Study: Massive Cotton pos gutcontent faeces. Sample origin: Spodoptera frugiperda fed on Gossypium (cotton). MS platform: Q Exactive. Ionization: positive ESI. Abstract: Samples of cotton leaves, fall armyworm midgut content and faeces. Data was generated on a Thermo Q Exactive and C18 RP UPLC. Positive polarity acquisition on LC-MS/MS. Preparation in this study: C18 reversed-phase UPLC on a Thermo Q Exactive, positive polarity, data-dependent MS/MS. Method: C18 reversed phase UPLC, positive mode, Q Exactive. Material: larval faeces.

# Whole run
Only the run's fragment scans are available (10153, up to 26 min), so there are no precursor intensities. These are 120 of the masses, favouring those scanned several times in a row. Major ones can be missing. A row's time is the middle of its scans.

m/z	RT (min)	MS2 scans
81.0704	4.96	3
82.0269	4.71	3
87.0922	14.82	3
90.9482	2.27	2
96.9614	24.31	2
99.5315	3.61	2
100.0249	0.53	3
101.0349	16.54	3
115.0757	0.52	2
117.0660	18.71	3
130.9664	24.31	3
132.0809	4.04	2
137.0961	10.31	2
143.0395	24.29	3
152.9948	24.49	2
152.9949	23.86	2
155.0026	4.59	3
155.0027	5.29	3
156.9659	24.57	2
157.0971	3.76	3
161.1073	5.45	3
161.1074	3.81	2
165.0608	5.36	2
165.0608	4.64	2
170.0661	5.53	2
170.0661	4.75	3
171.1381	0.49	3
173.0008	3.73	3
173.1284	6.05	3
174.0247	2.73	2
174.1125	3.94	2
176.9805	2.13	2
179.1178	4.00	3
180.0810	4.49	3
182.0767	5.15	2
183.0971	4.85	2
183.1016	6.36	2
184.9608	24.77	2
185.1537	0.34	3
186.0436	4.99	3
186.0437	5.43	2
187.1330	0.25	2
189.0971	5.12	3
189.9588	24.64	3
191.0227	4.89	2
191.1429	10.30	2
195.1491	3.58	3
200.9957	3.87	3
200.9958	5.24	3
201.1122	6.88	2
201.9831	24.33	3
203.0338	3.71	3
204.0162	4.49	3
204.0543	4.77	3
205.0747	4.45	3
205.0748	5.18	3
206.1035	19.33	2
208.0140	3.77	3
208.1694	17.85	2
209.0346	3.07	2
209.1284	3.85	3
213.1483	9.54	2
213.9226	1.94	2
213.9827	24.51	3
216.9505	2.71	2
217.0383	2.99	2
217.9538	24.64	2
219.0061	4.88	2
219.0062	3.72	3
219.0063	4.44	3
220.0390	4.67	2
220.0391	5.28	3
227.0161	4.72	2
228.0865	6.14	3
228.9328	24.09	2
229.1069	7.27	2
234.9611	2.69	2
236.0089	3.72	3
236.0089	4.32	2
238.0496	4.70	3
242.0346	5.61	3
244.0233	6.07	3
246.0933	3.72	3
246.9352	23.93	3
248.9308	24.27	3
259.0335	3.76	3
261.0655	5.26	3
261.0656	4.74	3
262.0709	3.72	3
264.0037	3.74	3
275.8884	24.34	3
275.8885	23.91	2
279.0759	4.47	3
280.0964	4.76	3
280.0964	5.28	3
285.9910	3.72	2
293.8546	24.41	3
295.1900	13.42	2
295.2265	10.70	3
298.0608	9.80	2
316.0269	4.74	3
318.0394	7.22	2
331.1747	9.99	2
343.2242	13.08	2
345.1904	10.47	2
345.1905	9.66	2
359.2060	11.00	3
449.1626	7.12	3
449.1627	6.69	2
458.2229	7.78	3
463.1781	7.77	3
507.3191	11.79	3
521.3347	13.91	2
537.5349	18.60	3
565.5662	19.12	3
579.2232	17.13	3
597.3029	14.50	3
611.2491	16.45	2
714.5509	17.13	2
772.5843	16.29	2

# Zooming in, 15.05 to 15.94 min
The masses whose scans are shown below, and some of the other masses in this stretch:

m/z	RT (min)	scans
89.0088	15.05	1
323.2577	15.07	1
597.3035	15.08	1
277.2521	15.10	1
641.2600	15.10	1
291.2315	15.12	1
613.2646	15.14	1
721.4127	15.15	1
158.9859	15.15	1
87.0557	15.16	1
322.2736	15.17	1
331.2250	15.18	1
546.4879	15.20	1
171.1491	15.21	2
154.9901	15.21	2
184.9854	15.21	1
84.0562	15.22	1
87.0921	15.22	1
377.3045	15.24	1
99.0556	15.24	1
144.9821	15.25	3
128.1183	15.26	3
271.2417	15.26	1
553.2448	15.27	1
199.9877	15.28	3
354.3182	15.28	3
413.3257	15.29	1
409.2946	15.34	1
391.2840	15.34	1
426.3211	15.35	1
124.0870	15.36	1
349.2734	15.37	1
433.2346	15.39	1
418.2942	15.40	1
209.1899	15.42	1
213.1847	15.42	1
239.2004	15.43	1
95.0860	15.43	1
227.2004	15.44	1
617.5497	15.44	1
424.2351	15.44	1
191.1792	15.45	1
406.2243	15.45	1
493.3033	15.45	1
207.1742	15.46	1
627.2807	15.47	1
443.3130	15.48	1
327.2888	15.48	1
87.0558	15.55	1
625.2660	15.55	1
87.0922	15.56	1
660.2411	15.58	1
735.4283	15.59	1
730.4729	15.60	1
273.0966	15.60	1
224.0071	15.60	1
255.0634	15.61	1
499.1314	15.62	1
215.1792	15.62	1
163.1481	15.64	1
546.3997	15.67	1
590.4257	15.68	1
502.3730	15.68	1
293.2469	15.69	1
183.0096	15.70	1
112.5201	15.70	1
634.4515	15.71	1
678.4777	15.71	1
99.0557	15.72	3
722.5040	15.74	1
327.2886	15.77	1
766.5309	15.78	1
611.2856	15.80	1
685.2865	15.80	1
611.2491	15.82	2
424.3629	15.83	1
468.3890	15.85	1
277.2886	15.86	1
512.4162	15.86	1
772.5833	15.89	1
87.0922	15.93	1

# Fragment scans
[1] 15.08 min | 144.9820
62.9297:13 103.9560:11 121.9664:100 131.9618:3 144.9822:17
Reads as inorganic or metal-containing ion.

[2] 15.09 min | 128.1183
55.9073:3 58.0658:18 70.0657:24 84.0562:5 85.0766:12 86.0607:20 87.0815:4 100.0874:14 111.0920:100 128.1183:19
The ion is C6H14N3+.
Ranked candidates for C6H13N3 [M+H]+:
3-(3-aminopropylamino)propanenitrile, N#CCCNCCCN, p=0.10
(2-methyl-1,4,5,6-tetrahydropyrimidin-6-yl)methanamine, CC1=NCCC(CN)N1, p=0.06
something else, p=0.84

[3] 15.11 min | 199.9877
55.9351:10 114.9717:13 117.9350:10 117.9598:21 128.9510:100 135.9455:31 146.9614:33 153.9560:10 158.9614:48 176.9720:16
Reads as inorganic or metal-containing ion.

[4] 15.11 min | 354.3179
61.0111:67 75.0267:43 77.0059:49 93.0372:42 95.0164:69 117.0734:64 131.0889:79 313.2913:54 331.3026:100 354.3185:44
No confident formula. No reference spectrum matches.

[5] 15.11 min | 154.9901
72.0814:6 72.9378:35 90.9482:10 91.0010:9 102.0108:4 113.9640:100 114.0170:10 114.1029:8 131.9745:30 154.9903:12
Reads as iron adduct ion (FeC4H7N2O+).

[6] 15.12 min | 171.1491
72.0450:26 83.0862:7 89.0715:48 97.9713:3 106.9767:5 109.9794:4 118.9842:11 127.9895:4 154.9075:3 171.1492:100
[M+H]+ of C9H18N2O, probably 3-Cyclohexyl-1,1-dimethylurea, CN(C)C(=O)NC1CCCCC1.
Ranked candidates for C9H18N2O [M+H]+:
3-Cyclohexyl-1,1-dimethylurea, CN(C)C(=O)NC1CCCCC1, p=0.70
something else, p=0.30

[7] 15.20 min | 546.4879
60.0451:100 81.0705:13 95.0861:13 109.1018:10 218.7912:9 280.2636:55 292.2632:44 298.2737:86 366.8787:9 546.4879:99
Tentatively the lipid Cer 35:4;O2 (C35H63NO3, [M+H]+).

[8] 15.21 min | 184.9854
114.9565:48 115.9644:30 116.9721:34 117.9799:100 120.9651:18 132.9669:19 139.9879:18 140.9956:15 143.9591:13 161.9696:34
Reads as inorganic or metal-containing ion.

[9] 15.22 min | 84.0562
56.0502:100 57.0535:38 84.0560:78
C3H6N3+; most likely C3H5N3 as [M+H]+. No structure assigned.

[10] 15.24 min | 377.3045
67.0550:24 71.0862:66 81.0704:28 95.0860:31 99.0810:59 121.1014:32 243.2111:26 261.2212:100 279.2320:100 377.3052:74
Level 3: related to FA 18:3 amide of norvaline, with +CH -N (-0.9952 Da). So [M+H]+ of C24H40O3. The link is tentative.

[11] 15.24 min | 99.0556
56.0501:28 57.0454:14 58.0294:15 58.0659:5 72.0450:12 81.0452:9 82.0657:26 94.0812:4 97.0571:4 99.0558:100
Losses from the precursor: H2O to 81.0452, HCN to 72.0450, C2H2O to 57.0454, HNCO to 56.0501. Best ion formula, uncertain: C4H7N2O+.

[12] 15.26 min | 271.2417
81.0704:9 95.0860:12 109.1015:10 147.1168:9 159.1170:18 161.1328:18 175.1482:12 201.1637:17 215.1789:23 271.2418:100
Losses from the precursor: C4H8 to 215.1789. The ion is C20H31+.

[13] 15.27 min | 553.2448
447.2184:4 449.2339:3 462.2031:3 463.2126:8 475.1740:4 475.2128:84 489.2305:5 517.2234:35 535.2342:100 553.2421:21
Candidate ion formulas, none certain: C32H33N4O5+ 0.29. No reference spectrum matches.

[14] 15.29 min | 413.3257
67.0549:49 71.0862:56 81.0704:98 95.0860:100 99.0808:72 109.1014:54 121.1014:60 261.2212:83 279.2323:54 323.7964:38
Best ion formula, uncertain: C24H45O5+.

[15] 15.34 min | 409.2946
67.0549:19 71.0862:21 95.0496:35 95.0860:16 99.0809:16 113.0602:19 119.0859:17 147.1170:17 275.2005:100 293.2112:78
The ion is C24H41O5+.

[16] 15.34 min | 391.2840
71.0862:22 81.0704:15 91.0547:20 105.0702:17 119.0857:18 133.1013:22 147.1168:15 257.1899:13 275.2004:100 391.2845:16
The ion is C24H39O4+.

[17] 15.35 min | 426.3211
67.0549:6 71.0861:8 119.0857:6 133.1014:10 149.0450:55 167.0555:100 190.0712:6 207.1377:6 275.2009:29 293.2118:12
Reads as siloxane background ion.

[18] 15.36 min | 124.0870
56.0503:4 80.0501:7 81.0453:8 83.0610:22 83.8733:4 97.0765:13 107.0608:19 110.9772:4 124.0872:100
The ion is C6H10N3+.

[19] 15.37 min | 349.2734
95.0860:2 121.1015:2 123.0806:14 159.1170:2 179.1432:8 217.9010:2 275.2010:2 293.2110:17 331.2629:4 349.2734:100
The ion is C22H37O3+.

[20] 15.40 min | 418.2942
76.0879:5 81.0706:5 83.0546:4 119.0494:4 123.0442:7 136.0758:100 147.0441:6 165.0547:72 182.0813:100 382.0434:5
C25H40NO4+; most likely C25H39NO4 as [M+H]+. No structure assigned. Likely class: Carboxylic acids and derivatives.

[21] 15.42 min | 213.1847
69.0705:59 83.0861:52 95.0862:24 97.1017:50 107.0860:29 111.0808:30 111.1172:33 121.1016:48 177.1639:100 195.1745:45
The ion is C13H25O2+.
Ranked candidates:
13-Hydroxytridecanoic acid, O=C(O)CCCCCCCCCCCCO as [M+H-H2O]+, p=0.04
delta-Tridecalactone, CCCCCCCCC1CCCC(=O)O1 as [M+H]+, p=0.04
8-hydroxytridecanoic acid, CCCCCC(O)CCCCCCC(=O)O as [M+H-H2O]+, p=0.03
something else, p=0.89

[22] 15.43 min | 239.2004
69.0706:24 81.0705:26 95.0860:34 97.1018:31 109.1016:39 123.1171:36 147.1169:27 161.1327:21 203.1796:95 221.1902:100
The ion is C15H27O2+.

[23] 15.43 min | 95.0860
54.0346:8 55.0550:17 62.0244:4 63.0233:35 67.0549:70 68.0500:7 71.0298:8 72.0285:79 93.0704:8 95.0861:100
Losses from the precursor: C2H4 to 67.0549. Best ion formula, uncertain: C7H11+.

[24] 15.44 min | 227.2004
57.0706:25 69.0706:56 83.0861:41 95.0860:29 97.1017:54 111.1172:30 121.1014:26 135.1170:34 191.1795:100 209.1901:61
The ion is C14H27O2+.

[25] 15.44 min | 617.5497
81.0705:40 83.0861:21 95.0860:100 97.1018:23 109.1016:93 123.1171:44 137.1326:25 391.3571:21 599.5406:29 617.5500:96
Losses from the precursor: H2O to 599.5406. Best ion formula, uncertain: C40H73O4+.

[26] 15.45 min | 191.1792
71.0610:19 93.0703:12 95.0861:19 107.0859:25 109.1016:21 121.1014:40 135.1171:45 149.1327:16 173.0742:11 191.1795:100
The ion is C14H23+.

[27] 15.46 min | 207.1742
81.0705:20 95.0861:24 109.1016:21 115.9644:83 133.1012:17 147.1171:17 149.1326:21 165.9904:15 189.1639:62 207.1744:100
Losses from the precursor: H2O to 189.1639. C14H23O+; most likely C14H22O as [M+H]+. No structure assigned.

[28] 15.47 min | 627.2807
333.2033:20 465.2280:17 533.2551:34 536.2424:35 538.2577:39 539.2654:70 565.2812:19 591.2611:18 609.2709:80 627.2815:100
C35H39N4O7+; most likely C35H38N4O7 as [M+H]+. No structure assigned. Likely class: Tetrapyrroles and derivatives.

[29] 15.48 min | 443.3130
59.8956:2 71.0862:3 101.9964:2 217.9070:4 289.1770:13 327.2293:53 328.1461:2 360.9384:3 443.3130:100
Best ion formula, uncertain: C26H44NaO4+.

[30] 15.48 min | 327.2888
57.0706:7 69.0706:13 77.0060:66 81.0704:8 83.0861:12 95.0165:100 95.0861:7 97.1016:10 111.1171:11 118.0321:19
Best ion formula, uncertain: C20H39O3+. Another ion of the same compound would help confirm this. Some main peaks are unassigned, so the spectrum may be mixed.

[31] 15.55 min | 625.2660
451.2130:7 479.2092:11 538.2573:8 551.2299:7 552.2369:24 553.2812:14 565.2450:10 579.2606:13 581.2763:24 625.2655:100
C35H37N4O7+; most likely C35H36N4O7 as [M+H]+. No structure assigned.

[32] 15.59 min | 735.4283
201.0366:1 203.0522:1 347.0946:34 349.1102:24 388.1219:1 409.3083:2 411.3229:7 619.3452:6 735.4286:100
Losses from the precursor: C12H20O10 to 411.3229. C38H64NaO12+; most likely C38H64O12 as [M+Na]+. No structure assigned.

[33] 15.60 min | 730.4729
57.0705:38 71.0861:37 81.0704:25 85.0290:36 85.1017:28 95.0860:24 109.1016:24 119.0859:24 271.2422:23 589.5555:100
Elutes with scan 32, and together they fit one molecule, C38H64O12, as [M+Na]+ there and [M+NH4]+ here. That would make the ion C38H68NO12+.

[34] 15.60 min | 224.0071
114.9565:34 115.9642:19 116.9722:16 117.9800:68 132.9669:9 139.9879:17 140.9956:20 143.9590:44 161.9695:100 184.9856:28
Reads as inorganic or metal-containing ion.

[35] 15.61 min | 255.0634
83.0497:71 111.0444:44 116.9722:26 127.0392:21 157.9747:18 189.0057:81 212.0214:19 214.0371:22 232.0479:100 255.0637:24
Small ions: 127.0392 C6H7O3+, 111.0444 C6H7O2+, 83.0497 C5H7O+. No confident formula. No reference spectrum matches.

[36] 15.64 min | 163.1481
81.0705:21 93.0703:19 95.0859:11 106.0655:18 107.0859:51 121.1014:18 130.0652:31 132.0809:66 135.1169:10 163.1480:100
Losses from the precursor: C2H4 to 135.1169, C3H6 to 121.1014, C4H8 to 107.0859, C5H8 to 95.0859. The ion is C12H19+.

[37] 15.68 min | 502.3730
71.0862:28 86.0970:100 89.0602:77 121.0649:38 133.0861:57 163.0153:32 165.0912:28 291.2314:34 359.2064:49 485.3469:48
The ion is C27H52NO7+.

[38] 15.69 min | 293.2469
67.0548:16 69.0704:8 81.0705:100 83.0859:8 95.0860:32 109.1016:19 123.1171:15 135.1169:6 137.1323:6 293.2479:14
Tentatively the lipid FA 18:3 methyl ester (C19H32O2, [M+H]+).

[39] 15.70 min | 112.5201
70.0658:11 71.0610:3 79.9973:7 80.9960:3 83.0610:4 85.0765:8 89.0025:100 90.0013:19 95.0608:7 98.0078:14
No confident formula. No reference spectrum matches.

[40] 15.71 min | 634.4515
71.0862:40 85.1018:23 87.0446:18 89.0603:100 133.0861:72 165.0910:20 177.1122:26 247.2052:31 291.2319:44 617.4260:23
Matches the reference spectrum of Nonoxynol-9. Formula C33H60O10, ion [M+NH4]+, structure CCCCCCCCCc1ccc(OCCOCCOCCOCCOCCOCCOCCOCCOCCO)cc1.

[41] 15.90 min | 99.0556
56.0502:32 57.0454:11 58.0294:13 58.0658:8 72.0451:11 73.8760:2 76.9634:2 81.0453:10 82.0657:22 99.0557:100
The ion is C4H7N2O+.

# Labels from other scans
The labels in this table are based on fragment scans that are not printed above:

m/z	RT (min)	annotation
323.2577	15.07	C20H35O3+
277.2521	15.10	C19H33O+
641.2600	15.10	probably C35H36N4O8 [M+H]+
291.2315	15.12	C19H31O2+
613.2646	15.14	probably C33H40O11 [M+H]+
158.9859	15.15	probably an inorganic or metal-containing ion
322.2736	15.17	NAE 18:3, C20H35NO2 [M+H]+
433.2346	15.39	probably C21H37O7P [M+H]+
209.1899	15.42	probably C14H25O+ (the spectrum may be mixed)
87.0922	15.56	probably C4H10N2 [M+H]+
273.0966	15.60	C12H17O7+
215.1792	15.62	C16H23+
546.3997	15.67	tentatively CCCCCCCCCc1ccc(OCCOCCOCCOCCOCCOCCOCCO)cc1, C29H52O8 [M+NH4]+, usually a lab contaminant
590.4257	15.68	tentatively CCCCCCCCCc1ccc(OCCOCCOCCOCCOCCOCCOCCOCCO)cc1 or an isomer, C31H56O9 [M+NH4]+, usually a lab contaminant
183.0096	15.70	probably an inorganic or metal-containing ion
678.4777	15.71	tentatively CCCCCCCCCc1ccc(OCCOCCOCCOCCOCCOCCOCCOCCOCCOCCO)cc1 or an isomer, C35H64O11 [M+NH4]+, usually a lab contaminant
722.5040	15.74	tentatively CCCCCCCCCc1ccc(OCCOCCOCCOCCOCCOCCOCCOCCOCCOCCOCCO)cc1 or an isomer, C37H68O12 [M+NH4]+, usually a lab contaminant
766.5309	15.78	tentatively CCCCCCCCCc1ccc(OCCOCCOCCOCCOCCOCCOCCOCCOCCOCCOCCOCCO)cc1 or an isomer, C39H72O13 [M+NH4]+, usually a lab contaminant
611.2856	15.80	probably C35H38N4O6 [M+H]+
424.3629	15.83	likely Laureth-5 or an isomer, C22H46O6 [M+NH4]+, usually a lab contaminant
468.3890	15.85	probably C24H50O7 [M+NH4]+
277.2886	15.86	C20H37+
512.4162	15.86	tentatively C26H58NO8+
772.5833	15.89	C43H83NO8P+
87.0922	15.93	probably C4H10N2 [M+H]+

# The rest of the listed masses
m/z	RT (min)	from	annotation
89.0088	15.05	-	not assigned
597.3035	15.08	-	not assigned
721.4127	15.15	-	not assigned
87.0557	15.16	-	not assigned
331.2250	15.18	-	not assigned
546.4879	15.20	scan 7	tentatively Cer 35:4;O2, C35H63NO3 [M+H]+
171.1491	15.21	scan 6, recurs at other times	likely 3-Cyclohexyl-1,1-dimethylurea, C9H18N2O [M+H]+ (perhaps background, or a peak's tail)
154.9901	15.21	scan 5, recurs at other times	probably an iron adduct ion (perhaps background, or a peak's tail)
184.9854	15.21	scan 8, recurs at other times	probably an inorganic or metal-containing ion (perhaps background, or a peak's tail)
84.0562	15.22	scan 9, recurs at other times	probably C3H5N3 [M+H]+ (perhaps background, or a peak's tail)
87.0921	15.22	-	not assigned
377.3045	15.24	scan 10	probably C24H40O3 [M+H]+
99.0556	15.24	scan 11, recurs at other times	tentatively C4H7N2O+ (perhaps background, or a peak's tail)
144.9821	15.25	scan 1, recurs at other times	probably an inorganic or metal-containing ion (perhaps background, or a peak's tail)
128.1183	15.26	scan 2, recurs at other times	C6H14N3+ (perhaps background, or a peak's tail)
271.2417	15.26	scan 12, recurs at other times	C20H31+ (perhaps background, or a peak's tail)
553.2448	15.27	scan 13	not assigned
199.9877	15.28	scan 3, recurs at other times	probably an inorganic or metal-containing ion (perhaps background, or a peak's tail)
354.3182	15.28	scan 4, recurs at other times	not assigned (perhaps background, or a peak's tail)
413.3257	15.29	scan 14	tentatively C24H45O5+
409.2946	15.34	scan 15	C24H41O5+
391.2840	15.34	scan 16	C24H39O4+
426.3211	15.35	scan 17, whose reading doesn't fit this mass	not assigned
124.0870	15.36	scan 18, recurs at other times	C6H10N3+ (perhaps background, or a peak's tail)
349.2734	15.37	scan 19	C22H37O3+
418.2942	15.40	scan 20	probably C25H39NO4 [M+H]+
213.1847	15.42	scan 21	C13H25O2+
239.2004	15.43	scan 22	C15H27O2+
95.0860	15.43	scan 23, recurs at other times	tentatively C7H11+ (perhaps background, or a peak's tail)
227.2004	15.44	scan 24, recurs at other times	C14H27O2+ (perhaps background, or a peak's tail)
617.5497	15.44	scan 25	tentatively C40H73O4+
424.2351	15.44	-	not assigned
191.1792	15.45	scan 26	C14H23+
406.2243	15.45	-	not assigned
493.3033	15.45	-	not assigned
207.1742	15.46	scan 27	probably C14H22O [M+H]+
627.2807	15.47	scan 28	probably C35H38N4O7 [M+H]+
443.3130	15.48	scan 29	tentatively C26H44NaO4+
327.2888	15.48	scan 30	tentatively C20H39O3+ (the spectrum may be mixed)
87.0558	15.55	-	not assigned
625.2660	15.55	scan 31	probably C35H36N4O7 [M+H]+
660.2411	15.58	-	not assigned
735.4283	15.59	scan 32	probably C38H64O12 [M+Na]+
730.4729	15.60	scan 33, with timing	probably [M+NH4]+ of the molecule that gives 735.4283 (C38H64O12)
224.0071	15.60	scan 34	probably an inorganic or metal-containing ion
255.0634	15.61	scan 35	not assigned
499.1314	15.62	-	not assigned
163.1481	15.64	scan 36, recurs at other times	C12H19+ (perhaps background, or a peak's tail)
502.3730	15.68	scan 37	C27H52NO7+, in a PEG-type series, so probably a contaminant
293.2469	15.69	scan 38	tentatively FA 18:3 methyl ester, C19H32O2 [M+H]+
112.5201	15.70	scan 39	not assigned
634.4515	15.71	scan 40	putatively Nonoxynol-9, C33H60O10 [M+NH4]+, usually a lab contaminant
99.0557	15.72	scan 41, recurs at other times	C4H7N2O+ (perhaps background, or a peak's tail)
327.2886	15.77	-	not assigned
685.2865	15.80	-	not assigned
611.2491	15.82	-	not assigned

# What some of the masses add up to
- At 15.59 min, 2 masses probably come from one molecule, C38H64O12: 735.4283 [M+Na]+ and 730.4729 [M+NH4]+.